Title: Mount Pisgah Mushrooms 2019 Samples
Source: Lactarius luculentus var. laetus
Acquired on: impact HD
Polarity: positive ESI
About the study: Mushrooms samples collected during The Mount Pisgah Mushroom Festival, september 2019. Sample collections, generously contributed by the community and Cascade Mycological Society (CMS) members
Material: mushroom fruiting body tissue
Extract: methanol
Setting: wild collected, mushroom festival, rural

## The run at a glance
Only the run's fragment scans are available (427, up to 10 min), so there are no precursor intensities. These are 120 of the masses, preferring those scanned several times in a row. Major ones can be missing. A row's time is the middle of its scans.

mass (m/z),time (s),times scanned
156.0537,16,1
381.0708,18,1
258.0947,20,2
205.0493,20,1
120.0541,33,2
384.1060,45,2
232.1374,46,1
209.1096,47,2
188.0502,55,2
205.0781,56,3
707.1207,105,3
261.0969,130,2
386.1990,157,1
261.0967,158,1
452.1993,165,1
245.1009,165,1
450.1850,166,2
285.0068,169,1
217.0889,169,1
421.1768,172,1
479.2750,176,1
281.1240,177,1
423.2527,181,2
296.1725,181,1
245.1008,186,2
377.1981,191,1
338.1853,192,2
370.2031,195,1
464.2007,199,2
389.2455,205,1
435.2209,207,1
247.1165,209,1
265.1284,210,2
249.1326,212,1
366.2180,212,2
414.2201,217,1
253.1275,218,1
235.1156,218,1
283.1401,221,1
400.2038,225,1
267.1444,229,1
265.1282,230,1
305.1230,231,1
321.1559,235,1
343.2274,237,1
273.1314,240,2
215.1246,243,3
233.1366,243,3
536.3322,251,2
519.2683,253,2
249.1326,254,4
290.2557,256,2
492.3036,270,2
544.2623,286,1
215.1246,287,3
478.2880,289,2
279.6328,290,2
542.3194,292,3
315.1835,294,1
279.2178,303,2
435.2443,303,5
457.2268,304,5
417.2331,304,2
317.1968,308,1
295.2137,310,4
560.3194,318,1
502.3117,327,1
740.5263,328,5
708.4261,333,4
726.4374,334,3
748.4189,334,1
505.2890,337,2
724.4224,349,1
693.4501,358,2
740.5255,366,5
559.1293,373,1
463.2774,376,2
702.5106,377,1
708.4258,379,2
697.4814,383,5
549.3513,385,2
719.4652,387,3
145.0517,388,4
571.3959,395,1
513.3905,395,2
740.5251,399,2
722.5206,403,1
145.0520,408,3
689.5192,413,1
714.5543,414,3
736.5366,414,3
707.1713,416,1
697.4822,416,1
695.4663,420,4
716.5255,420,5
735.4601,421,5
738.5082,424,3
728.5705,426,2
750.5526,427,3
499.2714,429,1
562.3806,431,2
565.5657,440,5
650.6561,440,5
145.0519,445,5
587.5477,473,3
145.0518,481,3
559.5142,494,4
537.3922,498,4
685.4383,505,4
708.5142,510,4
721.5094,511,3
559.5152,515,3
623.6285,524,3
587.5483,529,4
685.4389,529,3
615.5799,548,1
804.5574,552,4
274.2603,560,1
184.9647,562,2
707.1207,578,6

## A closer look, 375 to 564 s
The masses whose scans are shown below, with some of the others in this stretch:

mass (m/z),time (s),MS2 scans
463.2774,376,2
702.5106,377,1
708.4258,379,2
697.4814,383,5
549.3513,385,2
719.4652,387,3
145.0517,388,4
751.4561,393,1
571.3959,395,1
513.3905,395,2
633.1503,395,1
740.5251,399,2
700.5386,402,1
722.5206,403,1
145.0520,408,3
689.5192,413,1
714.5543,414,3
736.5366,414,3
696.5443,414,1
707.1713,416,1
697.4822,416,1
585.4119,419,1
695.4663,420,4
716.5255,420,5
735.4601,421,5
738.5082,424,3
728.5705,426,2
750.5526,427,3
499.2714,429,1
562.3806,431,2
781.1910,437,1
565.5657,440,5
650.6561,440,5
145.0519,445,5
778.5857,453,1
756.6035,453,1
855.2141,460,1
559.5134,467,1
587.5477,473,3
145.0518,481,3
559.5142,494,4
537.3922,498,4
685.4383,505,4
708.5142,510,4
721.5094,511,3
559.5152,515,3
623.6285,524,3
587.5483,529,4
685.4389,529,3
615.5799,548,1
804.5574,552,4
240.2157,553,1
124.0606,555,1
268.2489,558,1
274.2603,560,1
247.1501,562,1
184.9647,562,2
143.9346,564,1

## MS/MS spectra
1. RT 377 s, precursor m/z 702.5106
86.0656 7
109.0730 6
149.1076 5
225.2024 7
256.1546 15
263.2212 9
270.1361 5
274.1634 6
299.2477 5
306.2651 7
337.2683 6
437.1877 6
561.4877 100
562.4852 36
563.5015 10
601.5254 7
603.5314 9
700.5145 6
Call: Lipid: PE 33:2 (C38H72NO8P, [M+H]+). Only the total of carbons and double bonds is known.
Peak assignments:
  563.5015 = C36H67O4+
  562.4852 = C35H64NO4+
  561.4877 = C36H65O4+
  306.2651 = C16H36NO4+
  274.1634 = C13H24NO5+
  263.2212 = C14H31O4+
  256.1546 = C13H22NO4+

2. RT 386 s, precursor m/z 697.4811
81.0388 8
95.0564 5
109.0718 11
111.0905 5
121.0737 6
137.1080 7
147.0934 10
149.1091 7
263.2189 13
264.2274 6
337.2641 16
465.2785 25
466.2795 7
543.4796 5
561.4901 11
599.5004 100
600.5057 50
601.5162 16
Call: Probably PA 36:4, C39H69O8P, as [M+H]+. Estimated probability 0.86.
Peak assignments:
  601.5162 = C39H69O4+ loss of HO4P
  599.5004 = C39H67O4+ loss of H3PO4
  561.4901 = C36H65O4+
  543.4796 = C36H63O3+
  465.2785 = C26H42O5P+

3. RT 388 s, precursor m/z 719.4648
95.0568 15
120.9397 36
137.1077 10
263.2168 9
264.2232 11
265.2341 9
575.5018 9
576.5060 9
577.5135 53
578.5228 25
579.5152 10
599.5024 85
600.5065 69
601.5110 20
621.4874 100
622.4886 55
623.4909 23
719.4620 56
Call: Comes out with scan 2, and together they fit one molecule, C39H69O8P, as [M+H]+ there and [M+Na]+ here. That would make the ion C39H69NaO8P+.

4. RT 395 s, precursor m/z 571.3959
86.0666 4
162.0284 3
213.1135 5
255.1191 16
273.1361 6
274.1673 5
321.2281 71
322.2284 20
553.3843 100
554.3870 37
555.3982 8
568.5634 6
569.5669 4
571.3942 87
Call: Mass differences fit H2O to 553.3843. Ranked ion formulas (unconfirmed): C34H55N2O3S+ 0.14.

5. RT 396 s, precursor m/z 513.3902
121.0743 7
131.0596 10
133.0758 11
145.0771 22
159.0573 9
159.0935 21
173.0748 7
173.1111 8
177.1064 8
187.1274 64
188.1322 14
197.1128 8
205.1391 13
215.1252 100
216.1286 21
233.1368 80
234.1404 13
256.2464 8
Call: Low-mass fragments fit 133.0758 C8H9N2+, 131.0596 C8H7N2+.

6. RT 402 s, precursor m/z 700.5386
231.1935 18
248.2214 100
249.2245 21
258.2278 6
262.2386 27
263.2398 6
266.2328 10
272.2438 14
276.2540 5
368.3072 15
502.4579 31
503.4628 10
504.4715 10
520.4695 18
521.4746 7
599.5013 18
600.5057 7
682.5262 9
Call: A weak lead: HexCer 33:2;O3, C39H73NO9, [M+H]+. Estimated probability 0.64.
Peak assignments:
  682.5262 = C39H72NO8+ loss of H2O
  520.4695 = C33H62NO3+
  504.4715 = C37H60+•
  368.3072 = C26H40O+•
  276.2540 = C15H34NO3+
  262.2386 = C14H32NO3+
  248.2214 = C13H30NO3+

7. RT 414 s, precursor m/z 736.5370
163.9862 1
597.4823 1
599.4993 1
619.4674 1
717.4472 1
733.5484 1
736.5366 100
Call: A weak lead: HexCer 34:2;O3, C40H75NO9, [M+Na]+. This ion alone may not settle the call. Estimated probability 0.69.
Peak assignments:
  736.5366 = precursor
  599.4993 = C37H68NaO4+
  597.4823 = C37H66NaO4+

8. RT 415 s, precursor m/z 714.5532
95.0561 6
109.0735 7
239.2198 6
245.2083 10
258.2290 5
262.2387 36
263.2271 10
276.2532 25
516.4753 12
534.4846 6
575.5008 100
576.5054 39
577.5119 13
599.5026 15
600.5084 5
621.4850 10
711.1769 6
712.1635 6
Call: Comes out with scan 7, and together they fit one molecule, C40H75NO9, as [M+Na]+ there and [M+H]+ here. A weak lead: HexCer 34:2;O3, C40H75NO9, [M+H]+. Estimated probability 0.53.
Peak assignments:
  599.5026 = C39H67O4+
  575.5008 = C37H67O4+
  276.2532 = C15H34NO3+
  262.2387 = C14H32NO3+

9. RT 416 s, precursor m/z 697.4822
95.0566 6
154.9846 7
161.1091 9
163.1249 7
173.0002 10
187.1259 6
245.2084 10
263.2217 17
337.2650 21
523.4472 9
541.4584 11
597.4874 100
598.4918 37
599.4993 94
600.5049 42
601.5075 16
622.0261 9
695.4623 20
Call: Likely formula C39H69O8P ([M+H]+, ion C39H70O8P+).

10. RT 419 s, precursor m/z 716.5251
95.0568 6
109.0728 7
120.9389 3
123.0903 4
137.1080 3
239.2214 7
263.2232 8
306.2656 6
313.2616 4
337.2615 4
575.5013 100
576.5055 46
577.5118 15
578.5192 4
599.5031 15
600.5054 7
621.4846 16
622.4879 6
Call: [M+H]+ of PE 34:2, C39H74NO8P (rule-based lipid annotation). Sum composition; the individual chains are not resolved.
Peak assignments:
  621.4846 = C34H70O7P+ loss of C5H5NO
  575.5013 = C37H67O4+
  306.2656 = C16H36NO4+

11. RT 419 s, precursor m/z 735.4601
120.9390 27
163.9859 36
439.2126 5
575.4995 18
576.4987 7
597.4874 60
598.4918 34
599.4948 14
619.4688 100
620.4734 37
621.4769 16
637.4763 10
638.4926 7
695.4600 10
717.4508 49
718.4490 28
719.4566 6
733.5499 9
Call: Tentative composition C39H69NaO9P+. This scan alone may not settle the call.

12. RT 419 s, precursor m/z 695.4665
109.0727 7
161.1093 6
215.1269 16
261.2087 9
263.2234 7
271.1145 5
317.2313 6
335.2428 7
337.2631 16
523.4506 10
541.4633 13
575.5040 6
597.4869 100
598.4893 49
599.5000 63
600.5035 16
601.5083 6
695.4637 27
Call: Tentative composition C39H68O8P+.

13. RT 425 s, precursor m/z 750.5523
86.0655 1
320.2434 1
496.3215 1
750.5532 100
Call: Tentative composition C41H77NNaO9+. This scan alone may not settle the call.

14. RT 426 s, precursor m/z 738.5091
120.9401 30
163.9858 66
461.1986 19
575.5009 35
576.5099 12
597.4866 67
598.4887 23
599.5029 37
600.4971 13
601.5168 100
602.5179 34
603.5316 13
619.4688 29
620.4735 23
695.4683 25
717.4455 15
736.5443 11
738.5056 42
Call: Appears at about the same time as scan 10, and the two masses fit one molecule, C39H74NO8P, as [M+H]+ there and [M+Na]+ here. A weak lead: PE 34:2, C39H74NO8P, [M+Na]+. This ion alone may not settle the call. Estimated probability 0.66.
Peak assignments:
  738.5056 = precursor
  603.5316 = C37H72NaO4+
  601.5168 = C37H70NaO4+
  599.5029 = C37H68NaO4+

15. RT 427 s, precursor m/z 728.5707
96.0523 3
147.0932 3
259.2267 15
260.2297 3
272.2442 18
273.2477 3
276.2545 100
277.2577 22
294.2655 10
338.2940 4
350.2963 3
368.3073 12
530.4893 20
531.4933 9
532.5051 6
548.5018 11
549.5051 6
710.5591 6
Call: A weak lead: HexCer 35:2;O3, C41H77NO9, [M+H]+. This scan alone may not settle the call. Estimated probability 0.70.
Peak assignments:
  710.5591 = C41H76NO8+ loss of H2O
  549.5051 = C39H65O+
  548.5018 = C35H66NO3+
  368.3073 = C26H40O+•
  276.2545 = C15H34NO3+
  259.2267 = C15H31O3+

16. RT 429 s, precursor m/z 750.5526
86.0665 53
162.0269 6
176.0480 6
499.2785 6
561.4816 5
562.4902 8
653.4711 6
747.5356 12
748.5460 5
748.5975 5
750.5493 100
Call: Elutes with scan 15, and the two masses fit one molecule, C41H77NO9, as [M+H]+ there and [M+Na]+ here. Without that clue: Tentative composition C43H76NO9+. This scan alone may not settle the call.

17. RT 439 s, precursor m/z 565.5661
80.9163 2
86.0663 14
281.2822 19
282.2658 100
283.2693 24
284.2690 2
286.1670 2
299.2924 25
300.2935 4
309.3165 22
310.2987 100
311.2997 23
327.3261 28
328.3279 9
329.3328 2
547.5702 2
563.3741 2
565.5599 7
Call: Ranked ion formulas (unconfirmed): C36H73N2O2+ 0.11.

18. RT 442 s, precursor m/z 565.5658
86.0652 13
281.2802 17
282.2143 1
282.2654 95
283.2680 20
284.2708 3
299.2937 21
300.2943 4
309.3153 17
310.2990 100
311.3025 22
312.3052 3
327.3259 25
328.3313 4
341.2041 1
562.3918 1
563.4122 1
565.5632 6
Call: Ranked ion formulas (unconfirmed): C36H73N2O2+ 0.18.

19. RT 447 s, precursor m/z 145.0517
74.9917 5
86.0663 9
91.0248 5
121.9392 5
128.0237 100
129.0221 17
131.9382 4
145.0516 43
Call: Mass differences fit NH3 to 128.0237. Ranked ion formulas (unconfirmed): C7H5N4+ 0.90.

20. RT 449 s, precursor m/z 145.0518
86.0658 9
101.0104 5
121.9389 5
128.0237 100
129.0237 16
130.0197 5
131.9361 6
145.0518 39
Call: Ranked ion formulas (unconfirmed): C7H5N4+ 0.85.

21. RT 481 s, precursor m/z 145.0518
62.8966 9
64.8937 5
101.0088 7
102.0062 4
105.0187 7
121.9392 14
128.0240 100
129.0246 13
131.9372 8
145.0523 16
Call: Mass differences fit NH3 to 128.0240. Ranked ion formulas (unconfirmed): C7H5N4+ 0.91.

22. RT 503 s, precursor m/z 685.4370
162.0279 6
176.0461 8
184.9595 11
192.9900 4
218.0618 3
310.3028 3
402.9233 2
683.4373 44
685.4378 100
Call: Tentative composition C42H63NaO4P+. This ion alone may not settle the call.

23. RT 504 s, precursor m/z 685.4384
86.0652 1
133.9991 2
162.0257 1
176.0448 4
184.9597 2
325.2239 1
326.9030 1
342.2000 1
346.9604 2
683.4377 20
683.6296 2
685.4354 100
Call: Tentative composition C42H63NaO4P+. This ion alone may not settle the call.

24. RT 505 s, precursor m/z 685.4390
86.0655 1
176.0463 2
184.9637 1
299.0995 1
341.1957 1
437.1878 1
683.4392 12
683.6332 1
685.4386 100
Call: Tentative composition C42H63NaO4P+. This ion alone may not settle the call.

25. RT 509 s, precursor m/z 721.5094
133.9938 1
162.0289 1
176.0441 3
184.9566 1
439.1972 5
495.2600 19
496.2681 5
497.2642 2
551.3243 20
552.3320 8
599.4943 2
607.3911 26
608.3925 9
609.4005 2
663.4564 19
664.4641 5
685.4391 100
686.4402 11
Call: Tentative composition C44H70N2O4P+. This ion alone may not settle the call. Much of the strong signal is not assigned to this ion.

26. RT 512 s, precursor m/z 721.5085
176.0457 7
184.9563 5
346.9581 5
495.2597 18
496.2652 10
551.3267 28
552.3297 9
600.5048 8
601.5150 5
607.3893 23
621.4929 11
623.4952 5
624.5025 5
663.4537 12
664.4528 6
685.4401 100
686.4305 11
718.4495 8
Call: Tentative composition C44H70N2O4P+. This ion alone may not settle the call. Much of the strong signal is not assigned to this ion.

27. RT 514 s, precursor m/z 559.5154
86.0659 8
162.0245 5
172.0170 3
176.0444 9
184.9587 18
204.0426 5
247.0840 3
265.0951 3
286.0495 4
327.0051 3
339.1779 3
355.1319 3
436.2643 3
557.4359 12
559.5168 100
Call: Reads as inorganic or metal-containing ion. This scan alone may not settle the call. Estimated probability 0.78.

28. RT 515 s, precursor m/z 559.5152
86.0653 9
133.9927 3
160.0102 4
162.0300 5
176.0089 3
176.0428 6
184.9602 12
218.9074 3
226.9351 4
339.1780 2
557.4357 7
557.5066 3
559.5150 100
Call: Reads as inorganic or metal-containing ion. This scan alone may not settle the call. Estimated probability 0.78.

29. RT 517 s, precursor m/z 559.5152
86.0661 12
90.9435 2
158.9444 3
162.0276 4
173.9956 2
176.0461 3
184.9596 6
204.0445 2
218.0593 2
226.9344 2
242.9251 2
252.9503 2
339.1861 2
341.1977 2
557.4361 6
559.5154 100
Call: Reads as inorganic or metal-containing ion. This scan alone may not settle the call. Estimated probability 0.77.

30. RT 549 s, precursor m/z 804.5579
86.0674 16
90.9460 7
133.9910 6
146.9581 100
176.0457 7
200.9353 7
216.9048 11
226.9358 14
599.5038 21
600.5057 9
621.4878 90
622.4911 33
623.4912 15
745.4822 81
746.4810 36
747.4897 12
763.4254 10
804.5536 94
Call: Tentative composition C44H80NNaO8P+. This scan alone may not settle the call.

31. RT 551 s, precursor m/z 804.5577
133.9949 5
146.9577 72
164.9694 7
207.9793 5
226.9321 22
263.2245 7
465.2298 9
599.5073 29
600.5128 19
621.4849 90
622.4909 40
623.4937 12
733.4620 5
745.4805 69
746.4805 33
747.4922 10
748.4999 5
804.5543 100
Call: A weak lead: PC 36:4, C44H80NO8P, [M+Na]+. This scan alone may not settle the call. Estimated probability 0.53.
Peak assignments:
  804.5543 = precursor
  747.4922 = C41H73NaO8P+ loss of C3H7N
  745.4805 = C41H71NaO8P+ loss of C3H9N
  599.5073 = C42H65NO+•

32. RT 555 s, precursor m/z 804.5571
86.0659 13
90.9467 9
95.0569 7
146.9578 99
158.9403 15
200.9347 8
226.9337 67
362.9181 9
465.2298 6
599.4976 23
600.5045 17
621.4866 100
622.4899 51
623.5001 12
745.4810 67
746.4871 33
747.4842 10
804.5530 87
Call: A weak lead: PC 36:4, C44H80NO8P, [M+Na]+. This scan alone may not settle the call. Estimated probability 0.58.
Peak assignments:
  804.5530 = precursor
  745.4810 = C41H71NaO8P+ loss of C3H9N

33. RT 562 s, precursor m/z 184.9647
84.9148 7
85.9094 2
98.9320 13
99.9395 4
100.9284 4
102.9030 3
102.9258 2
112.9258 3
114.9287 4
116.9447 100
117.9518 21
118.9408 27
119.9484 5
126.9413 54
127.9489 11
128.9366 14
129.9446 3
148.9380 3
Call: Reads as inorganic or metal-containing ion. Estimated probability 0.80.

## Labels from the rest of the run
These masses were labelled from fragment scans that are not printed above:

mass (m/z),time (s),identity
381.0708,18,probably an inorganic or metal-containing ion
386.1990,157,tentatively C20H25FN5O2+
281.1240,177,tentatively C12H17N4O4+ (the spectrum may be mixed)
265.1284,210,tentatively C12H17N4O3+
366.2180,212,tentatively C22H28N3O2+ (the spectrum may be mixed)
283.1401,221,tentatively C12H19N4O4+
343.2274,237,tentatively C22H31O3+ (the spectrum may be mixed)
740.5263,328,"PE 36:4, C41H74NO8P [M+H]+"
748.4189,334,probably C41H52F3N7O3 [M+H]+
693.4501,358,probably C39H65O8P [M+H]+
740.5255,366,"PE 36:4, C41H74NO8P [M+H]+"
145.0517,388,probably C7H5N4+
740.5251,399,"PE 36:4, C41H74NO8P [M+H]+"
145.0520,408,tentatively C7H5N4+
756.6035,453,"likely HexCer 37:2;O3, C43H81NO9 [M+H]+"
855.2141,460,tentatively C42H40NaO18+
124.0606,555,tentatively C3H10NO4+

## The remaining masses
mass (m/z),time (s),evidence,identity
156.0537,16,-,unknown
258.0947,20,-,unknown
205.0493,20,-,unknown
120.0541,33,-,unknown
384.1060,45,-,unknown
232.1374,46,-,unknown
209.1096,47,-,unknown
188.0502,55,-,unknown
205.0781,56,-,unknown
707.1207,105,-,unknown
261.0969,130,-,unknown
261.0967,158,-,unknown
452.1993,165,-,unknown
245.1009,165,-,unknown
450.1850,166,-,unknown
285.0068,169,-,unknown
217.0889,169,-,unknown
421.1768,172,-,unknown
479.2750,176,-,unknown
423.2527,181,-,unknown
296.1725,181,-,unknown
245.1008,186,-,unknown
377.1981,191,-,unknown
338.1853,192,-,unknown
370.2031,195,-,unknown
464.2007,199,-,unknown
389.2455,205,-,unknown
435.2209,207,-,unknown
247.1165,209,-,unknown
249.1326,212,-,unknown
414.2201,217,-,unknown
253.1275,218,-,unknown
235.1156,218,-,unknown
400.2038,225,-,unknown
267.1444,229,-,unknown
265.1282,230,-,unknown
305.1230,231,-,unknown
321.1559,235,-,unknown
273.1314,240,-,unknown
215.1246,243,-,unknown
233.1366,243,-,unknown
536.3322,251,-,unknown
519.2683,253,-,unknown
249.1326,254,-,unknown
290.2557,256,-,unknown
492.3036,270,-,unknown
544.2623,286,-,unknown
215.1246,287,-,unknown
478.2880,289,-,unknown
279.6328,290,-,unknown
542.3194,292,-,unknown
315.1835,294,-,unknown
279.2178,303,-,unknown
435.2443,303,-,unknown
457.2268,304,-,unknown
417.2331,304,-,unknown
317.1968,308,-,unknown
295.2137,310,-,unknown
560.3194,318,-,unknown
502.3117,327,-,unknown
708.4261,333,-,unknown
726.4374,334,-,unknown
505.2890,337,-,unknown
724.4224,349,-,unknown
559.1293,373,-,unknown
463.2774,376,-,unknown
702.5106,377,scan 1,"PE 33:2, C38H72NO8P [M+H]+"
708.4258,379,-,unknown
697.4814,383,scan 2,"likely PA 36:4, C39H69O8P [M+H]+"
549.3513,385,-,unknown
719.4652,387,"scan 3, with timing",probably [M+Na]+ of the molecule that gives 697.4814 (likely PA 36:4)
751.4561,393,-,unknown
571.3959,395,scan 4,unknown
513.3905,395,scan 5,unknown
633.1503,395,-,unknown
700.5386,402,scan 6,"tentatively HexCer 33:2;O3, C39H73NO9 [M+H]+"
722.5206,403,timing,probably [M+Na]+ of the molecule that gives 700.5386 (tentatively HexCer 33:2;O3)
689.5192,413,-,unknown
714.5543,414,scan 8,"tentatively HexCer 34:2;O3, C40H75NO9 [M+H]+"
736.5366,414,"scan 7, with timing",probably [M+Na]+ of the molecule that gives 714.5543 (tentatively HexCer 34:2;O3)
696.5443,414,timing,probably [M+H-H2O]+ of the molecule that gives 714.5543 (tentatively HexCer 34:2;O3)
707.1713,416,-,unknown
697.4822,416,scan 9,probably C39H69O8P [M+H]+
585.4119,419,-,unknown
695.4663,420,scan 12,tentatively C39H68O8P+
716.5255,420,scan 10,"PE 34:2, C39H74NO8P [M+H]+"
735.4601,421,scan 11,tentatively C39H69NaO9P+
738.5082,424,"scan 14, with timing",probably [M+Na]+ of the molecule that gives 716.5255 (PE 34:2)
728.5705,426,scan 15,"tentatively HexCer 35:2;O3, C41H77NO9 [M+H]+"
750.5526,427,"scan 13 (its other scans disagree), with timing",probably [M+Na]+ of the molecule that gives 728.5705 (tentatively HexCer 35:2;O3)
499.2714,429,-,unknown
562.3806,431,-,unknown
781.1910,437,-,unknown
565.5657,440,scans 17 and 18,unknown
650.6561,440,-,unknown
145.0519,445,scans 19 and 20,unknown
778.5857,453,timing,probably [M+Na]+ of the molecule that gives 756.6035 (likely HexCer 37:2;O3)
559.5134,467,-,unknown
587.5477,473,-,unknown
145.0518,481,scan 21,unknown
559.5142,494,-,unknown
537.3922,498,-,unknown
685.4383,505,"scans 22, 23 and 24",tentatively C42H63NaO4P+
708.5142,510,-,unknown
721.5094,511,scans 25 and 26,tentatively C44H70N2O4P+ (the spectrum may be mixed)
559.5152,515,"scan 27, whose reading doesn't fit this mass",unknown
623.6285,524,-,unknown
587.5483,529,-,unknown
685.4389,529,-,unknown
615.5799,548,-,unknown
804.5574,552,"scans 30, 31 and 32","tentatively PC 36:4, C44H80NO8P [M+Na]+"
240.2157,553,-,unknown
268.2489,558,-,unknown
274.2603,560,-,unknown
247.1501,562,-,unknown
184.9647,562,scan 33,probably an inorganic or metal-containing ion
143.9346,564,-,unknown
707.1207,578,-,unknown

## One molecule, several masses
- At 383 s, 2 masses probably come from one molecule, likely PA 36:4 (C39H69O8P): 697.4814 [M+H]+ and 719.4652 [M+Na]+.
- At 402 s, 2 masses probably come from one molecule, tentatively HexCer 33:2;O3 (C39H73NO9): 700.5386 [M+H]+ and 722.5206 [M+Na]+.
- At 414 s, 3 masses probably come from one molecule, tentatively HexCer 34:2;O3 (C40H75NO9): 714.5543 [M+H]+, 736.5366 [M+Na]+ and 696.5443 [M+H-H2O]+.
- At 420 s, 2 masses probably come from one molecule, PE 34:2 (C39H74NO8P): 716.5255 [M+H]+ and 738.5082 [M+Na]+.
- At 426 s, 2 masses probably come from one molecule, tentatively HexCer 35:2;O3 (C41H77NO9): 728.5705 [M+H]+ and 750.5526 [M+Na]+.
- At 453 s, 2 masses probably come from one molecule, likely HexCer 37:2;O3 (C43H81NO9): 756.6035 [M+H]+ and 778.5857 [M+Na]+.